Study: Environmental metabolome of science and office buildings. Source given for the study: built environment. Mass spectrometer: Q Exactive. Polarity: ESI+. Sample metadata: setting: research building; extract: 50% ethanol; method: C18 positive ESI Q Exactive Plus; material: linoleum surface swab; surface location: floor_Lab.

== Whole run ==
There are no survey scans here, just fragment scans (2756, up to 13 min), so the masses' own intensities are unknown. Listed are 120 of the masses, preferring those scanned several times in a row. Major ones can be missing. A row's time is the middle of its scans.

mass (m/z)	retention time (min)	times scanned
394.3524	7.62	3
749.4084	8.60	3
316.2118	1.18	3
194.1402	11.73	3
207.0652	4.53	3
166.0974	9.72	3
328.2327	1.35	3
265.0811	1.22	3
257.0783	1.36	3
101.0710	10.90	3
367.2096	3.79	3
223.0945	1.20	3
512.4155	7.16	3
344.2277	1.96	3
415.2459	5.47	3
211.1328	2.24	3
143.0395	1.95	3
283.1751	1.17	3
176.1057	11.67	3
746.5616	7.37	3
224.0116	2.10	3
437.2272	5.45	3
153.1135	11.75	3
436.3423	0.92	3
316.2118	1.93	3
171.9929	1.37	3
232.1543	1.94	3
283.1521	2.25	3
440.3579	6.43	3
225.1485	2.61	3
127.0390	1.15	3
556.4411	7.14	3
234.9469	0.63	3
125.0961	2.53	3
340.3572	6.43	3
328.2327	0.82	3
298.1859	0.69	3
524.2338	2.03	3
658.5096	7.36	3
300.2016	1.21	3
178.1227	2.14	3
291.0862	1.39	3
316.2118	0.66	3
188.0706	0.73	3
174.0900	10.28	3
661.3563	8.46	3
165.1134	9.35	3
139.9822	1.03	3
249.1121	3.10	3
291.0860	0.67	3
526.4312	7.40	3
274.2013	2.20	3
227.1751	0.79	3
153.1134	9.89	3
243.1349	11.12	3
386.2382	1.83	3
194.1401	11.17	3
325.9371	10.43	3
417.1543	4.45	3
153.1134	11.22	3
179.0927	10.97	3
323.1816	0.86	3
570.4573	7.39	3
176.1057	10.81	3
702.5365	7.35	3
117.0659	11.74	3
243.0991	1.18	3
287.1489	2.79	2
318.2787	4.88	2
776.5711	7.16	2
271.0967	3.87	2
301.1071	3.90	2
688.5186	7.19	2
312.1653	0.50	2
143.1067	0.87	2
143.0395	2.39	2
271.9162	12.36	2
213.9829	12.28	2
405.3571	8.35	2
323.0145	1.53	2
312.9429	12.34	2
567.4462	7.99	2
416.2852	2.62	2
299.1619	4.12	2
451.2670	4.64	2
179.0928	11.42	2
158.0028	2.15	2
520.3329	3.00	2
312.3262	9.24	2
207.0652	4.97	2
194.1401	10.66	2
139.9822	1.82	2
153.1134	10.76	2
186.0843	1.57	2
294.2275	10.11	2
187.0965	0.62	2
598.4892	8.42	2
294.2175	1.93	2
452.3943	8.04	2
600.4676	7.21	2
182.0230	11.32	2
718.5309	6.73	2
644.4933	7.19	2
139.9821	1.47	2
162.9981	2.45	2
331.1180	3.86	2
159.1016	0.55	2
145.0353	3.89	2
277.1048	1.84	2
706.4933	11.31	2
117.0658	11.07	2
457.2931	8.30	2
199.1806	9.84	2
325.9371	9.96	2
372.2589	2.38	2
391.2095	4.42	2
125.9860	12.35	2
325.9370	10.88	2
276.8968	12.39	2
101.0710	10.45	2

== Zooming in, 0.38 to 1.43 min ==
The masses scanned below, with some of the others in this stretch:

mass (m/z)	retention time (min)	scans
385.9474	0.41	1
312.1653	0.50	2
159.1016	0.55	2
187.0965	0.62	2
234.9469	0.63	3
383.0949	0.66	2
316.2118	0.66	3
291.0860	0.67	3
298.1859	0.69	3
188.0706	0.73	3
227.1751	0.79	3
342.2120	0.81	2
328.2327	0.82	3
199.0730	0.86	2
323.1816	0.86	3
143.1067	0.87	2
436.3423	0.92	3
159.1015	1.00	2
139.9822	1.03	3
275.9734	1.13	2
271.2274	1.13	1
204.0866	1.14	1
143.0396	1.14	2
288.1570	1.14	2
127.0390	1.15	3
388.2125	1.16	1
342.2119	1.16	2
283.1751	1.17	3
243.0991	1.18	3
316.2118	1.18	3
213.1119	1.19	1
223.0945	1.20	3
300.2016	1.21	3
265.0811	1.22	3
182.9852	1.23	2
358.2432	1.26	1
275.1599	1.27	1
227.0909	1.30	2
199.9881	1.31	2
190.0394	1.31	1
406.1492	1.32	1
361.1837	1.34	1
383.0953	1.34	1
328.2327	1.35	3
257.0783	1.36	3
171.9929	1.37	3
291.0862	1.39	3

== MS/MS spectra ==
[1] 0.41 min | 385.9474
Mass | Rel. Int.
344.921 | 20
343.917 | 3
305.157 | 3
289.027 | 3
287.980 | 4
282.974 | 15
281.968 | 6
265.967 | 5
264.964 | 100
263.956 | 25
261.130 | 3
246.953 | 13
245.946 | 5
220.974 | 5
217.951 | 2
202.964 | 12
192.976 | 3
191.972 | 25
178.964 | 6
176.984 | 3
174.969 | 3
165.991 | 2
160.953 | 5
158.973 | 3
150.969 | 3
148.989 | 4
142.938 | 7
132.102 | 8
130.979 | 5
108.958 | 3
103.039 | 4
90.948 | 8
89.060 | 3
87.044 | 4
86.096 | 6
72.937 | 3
Reads as inorganic or metal-containing ion. Confidence 0.65.

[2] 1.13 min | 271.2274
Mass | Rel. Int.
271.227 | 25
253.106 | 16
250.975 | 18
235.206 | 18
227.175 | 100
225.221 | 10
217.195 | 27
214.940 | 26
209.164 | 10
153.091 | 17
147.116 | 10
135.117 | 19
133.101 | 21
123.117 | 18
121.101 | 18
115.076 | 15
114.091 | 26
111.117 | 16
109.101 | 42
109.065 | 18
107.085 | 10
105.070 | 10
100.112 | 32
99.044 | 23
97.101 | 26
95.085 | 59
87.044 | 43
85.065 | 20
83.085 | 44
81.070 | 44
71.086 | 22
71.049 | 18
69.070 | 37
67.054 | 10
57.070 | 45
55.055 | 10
C16H31O3+; most likely C16H30O3 as [M+H]+. No structure assigned. Confidence 0.83.
Annotated peaks: 271.227: C16H31O3+ (precursor); 235.206: C16H27O+ loss of 2 H2O; 225.221: C15H29O+ loss of CH2O2; 217.195: C16H25+ loss of 3 H2O; 147.116: C11H15+; 135.117: C10H15+; 133.101: C10H13+; 123.117: C9H15+; 121.101: C9H13+; 115.076: C6H11O2+; 111.117: C8H15+; 109.101: C8H13+; 109.065: C7H9O+; 107.085: C8H11+; 105.070: C8H9+; 99.044: C5H7O2+; 97.101: C7H13+; 95.085: C7H11+; 87.044: C4H7O2+; 85.065: C5H9O+; 83.085: C6H11+; 81.070: C6H9+; 71.086: C5H11+; 71.049: C4H7O+; 69.070: C5H9+; 67.054: C5H7+; 57.070: C4H9+; 55.055: C4H7+

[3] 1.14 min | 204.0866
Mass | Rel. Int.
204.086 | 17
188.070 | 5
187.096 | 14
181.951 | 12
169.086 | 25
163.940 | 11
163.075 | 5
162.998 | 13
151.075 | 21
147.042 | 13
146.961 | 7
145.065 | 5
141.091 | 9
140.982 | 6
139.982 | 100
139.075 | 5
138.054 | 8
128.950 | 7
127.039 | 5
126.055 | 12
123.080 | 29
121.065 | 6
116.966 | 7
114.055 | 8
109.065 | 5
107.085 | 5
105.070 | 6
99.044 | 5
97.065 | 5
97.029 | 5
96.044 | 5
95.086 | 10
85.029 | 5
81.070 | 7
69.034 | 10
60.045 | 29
Composition C8H14NO5+; not identified further. A better scan would help confirm this. Some main peaks are unassigned, so the spectrum may be mixed.

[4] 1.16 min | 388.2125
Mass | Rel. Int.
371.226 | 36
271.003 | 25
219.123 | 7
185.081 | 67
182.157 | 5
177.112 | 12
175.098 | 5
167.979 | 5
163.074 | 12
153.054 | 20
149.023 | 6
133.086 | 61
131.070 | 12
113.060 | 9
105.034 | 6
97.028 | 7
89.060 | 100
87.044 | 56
Best ion formula, uncertain: C22H30NO5+. Confidence 0.64.
Annotated peaks: 219.123: C10H19O5+; 185.081: C9H13O4+; 163.074: C10H11O2+; 153.054: C8H9O3+; 149.023: C8H5O3+; 131.070: C6H11O3+; 113.060: C6H9O2+; 105.034: C7H5O+; 97.028: C5H5O2+; 87.044: C4H7O2+

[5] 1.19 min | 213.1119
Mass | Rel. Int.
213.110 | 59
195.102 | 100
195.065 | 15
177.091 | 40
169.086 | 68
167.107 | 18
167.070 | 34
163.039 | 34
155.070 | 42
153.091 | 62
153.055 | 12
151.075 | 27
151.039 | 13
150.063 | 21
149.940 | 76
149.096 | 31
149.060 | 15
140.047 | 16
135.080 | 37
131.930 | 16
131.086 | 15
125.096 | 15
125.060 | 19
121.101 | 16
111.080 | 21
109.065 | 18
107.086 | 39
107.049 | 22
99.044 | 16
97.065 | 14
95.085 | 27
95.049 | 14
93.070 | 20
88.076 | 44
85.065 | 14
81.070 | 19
Mass differences fit H2O to 195.102, 2 H2O to 177.091, C2H6O to 167.070, C2H4O2 to 153.091. Low-mass fragments fit 167.107 C10H15O2+, 167.070 C9H11O3+, 155.070 C8H11O3+, 153.091 C9H13O2+, 153.055 C8H9O3+, 151.075 C9H11O2+, 149.096 C10H13O+, 135.080 C9H11O+, 125.096 C8H13O+, 125.060 C7H9O2+, 121.101 C9H13+, 111.080 C7H11O+, 109.065 C7H9O+, 107.086 C8H11+, 107.049 C7H7O+, 99.044 C5H7O2+, 97.065 C6H9O+, 95.085 C7H11+, 95.049 C6H7O+, 93.070 C7H9+, 88.076 C4H10NO+, 85.065 C5H9O+, 81.070 C6H9+.

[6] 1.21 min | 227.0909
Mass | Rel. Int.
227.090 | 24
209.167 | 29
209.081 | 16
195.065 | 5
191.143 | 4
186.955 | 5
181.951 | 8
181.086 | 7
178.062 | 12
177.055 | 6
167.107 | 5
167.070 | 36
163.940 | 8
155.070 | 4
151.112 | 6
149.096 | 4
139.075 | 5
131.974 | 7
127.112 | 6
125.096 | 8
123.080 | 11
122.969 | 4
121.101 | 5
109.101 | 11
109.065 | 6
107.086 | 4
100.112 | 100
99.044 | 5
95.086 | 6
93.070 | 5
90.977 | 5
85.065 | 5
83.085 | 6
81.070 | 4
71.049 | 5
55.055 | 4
C11H15O5+; most likely C11H14O5 as [M+H]+. No structure assigned.

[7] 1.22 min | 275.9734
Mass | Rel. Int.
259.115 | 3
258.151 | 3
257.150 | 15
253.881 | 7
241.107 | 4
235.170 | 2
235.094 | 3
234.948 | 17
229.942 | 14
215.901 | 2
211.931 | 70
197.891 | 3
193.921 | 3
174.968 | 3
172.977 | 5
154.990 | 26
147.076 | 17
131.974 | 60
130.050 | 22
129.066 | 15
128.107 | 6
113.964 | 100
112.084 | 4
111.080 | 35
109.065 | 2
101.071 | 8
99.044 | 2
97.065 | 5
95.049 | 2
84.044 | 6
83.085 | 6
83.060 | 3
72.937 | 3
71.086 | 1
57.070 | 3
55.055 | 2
Reads as inorganic or metal-containing ion. Confidence 0.80.

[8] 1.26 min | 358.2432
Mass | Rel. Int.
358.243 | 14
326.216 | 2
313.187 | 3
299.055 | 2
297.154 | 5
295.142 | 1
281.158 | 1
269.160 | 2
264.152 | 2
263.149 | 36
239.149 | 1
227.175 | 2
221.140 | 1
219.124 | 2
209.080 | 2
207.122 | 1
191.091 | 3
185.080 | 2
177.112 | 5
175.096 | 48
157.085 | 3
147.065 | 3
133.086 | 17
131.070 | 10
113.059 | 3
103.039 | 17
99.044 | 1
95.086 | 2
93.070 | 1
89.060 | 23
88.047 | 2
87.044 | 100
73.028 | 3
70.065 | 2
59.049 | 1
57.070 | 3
C15H36NO8+; most likely C15H32O8 as [M+NH4]+. No structure assigned. A better scan would help confirm this. Confidence 0.76.
Annotated peaks: 358.243: C15H36NO8+ (precursor); 263.149: C12H23O6+; 177.112: C8H17O4+; 175.096: C8H15O4+; 133.086: C6H13O3+; 131.070: C6H11O3+; 103.039: C4H7O3+; 89.060: C4H9O2+; 87.044: C4H7O2+

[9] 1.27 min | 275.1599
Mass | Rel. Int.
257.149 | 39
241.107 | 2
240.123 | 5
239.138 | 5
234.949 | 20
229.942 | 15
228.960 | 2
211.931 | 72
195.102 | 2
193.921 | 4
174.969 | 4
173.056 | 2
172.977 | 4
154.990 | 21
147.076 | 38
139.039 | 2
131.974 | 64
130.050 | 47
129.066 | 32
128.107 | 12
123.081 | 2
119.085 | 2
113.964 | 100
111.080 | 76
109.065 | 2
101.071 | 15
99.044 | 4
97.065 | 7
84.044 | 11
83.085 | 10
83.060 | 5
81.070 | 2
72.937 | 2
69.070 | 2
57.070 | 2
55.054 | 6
C12H23N2O5+; most likely C12H22N2O5 as [M+H]+. No structure assigned.

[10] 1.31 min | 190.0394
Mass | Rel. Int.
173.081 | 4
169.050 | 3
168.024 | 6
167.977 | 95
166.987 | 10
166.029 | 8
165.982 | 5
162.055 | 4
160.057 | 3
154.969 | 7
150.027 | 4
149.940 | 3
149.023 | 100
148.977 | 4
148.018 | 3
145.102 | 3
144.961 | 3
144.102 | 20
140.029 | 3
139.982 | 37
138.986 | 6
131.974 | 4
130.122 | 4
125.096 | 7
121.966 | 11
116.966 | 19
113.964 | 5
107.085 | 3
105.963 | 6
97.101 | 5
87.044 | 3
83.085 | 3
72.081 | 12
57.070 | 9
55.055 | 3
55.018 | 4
Low-mass fragments fit 57.070 C4H9+.

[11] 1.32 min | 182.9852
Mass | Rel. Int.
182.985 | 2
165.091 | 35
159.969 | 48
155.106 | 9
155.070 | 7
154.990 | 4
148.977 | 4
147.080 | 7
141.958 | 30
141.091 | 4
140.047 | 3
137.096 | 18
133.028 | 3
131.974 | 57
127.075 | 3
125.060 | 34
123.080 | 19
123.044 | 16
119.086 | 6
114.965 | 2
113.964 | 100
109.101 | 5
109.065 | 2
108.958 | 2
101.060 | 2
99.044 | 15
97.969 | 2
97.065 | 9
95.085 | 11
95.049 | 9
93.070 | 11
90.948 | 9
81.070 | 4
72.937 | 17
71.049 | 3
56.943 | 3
Reads as iron adduct ion (FeC5H7N2O2+). Confidence 0.93.

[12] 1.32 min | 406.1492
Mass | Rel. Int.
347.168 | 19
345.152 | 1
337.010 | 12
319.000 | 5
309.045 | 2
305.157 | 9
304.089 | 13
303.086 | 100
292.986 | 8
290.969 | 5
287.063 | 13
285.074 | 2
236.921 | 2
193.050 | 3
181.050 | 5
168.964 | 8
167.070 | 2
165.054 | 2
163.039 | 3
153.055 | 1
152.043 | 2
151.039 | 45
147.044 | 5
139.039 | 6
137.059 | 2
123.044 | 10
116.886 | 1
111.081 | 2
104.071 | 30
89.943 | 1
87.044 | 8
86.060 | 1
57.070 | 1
C20H24NO8+; most likely C20H23NO8 as [M+H]+. No structure assigned. Confidence 0.73.
Annotated peaks: 303.086: C16H15O6+; 287.063: C11H13NO8+•; 181.050: C9H9O4+; 151.039: C8H7O3+; 147.044: C9H7O2+; 139.039: C7H7O3+; 123.044: C7H7O2+; 104.071: C4H10NO2+; 87.044: C4H7O2+
Ranked candidates for C20H23NO8 [M+H]+: O=C(O)CCCNCc1c(O)cc(O)c2c1OC(c1ccc(O)c(O)c1)C(O)C2 (in silico) (0.14); not listed (0.86)

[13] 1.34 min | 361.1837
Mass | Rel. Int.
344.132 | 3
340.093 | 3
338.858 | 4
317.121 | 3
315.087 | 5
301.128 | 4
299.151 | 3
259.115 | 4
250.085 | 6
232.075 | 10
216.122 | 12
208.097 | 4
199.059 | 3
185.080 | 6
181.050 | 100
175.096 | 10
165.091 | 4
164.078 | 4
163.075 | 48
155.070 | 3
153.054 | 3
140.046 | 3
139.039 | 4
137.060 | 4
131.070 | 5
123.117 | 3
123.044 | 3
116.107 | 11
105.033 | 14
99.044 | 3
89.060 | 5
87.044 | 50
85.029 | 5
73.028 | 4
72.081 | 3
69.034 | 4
Low-mass fragments fit 131.070 C6H11O3+, 116.107 C6H14NO+, 89.060 C4H9O2+, 87.044 C4H7O2+, 85.029 C4H5O2+.

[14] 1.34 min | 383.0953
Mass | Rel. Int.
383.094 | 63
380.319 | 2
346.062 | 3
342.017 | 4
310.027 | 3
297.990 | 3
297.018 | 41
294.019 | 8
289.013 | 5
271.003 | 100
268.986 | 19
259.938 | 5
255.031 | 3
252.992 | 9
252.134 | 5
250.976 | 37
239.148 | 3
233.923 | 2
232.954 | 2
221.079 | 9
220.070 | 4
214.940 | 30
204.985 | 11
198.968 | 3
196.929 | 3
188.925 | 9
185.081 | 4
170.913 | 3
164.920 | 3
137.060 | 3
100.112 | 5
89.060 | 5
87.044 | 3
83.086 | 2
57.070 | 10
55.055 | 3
Best ion formula, uncertain: C15H20NaO10+. A better scan would help confirm this. Some main peaks are unassigned, so the spectrum may be mixed.

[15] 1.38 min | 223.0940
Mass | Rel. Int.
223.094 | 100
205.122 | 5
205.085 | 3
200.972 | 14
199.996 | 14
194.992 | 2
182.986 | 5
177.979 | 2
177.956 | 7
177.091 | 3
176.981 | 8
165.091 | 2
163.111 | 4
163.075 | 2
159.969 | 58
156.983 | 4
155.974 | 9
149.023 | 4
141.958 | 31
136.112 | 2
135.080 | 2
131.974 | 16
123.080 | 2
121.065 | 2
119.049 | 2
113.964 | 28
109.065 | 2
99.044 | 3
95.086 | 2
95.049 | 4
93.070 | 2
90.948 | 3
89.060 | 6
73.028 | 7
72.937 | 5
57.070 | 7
Best ion formula, uncertain: C10H16NaO4+. Another ion of the same compound would help confirm this. Some main peaks are unassigned, so the spectrum may be mixed.

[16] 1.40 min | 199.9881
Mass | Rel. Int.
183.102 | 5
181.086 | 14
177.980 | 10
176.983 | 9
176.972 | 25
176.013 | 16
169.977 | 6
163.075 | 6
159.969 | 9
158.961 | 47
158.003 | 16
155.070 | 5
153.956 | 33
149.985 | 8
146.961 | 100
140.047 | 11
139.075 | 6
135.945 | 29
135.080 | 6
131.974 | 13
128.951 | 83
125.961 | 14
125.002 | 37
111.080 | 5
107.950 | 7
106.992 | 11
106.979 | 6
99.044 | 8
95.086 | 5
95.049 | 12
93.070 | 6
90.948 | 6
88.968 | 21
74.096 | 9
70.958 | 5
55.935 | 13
Reads as iron adduct ion (FeC5H8N2O3+). Confidence 0.95.

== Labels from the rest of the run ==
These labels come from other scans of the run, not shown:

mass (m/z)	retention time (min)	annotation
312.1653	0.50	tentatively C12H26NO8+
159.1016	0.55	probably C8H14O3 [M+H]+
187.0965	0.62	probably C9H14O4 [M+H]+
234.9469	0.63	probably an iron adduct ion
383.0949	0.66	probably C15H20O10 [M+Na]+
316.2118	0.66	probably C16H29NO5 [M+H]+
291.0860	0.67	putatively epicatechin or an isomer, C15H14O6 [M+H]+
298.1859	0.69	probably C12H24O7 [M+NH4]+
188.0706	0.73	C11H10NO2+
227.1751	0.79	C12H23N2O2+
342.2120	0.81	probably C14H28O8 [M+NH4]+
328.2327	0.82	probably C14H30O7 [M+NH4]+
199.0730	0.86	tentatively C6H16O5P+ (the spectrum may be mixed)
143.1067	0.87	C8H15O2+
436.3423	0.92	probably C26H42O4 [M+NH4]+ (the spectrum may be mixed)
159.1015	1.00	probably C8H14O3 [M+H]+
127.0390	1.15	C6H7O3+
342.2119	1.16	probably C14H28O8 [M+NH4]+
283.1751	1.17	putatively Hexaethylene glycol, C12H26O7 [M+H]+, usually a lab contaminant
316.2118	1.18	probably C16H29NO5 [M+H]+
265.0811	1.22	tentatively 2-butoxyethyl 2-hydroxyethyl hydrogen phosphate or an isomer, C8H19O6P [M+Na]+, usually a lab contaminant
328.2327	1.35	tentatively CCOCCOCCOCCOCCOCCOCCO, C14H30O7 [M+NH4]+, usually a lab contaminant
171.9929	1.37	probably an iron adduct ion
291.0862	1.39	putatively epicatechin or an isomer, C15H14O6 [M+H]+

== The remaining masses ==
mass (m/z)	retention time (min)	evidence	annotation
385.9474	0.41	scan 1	probably an inorganic or metal-containing ion
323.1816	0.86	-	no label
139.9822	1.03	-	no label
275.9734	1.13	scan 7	probably an inorganic or metal-containing ion
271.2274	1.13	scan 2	probably C16H30O3 [M+H]+
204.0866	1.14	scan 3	probably C8H14NO5+ (the spectrum may be mixed)
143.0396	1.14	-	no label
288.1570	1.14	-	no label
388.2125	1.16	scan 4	tentatively C22H30NO5+
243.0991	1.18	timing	probably [M+H]+ of the molecule that gives 265.0811 (C8H19O6P), usually a lab contaminant
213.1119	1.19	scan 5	no label
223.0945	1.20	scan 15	tentatively C10H16NaO4+ (the spectrum may be mixed)
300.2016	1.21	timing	probably [M+NH4]+ of the molecule that gives 283.1751 (putatively Hexaethylene glycol), usually a lab contaminant
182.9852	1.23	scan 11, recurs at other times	probably an iron adduct ion (perhaps background, or a peak's tail)
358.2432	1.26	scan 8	probably C15H32O8 [M+NH4]+
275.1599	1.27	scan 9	probably C12H22N2O5 [M+H]+
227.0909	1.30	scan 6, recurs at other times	probably C11H14O5 [M+H]+ (perhaps background, or a peak's tail)
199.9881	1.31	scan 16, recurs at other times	probably an iron adduct ion (perhaps background, or a peak's tail)
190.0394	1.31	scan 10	no label
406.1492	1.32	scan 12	probably C20H23NO8 [M+H]+
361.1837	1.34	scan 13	no label
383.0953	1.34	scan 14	tentatively C15H20NaO10+ (the spectrum may be mixed)
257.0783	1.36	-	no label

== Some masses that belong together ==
- At 1.17 min, 2 masses probably come from one molecule, putatively Hexaethylene glycol (C12H26O7), usually a lab contaminant: 283.1751 [M+H]+ and 300.2016 [M+NH4]+.
- At 1.22 min, 2 masses probably come from one molecule, tentatively 2-butoxyethyl 2-hydroxyethyl hydrogen phosphate or an isomer (C8H19O6P), usually a lab contaminant: 265.0811 [M+Na]+ and 243.0991 [M+H]+.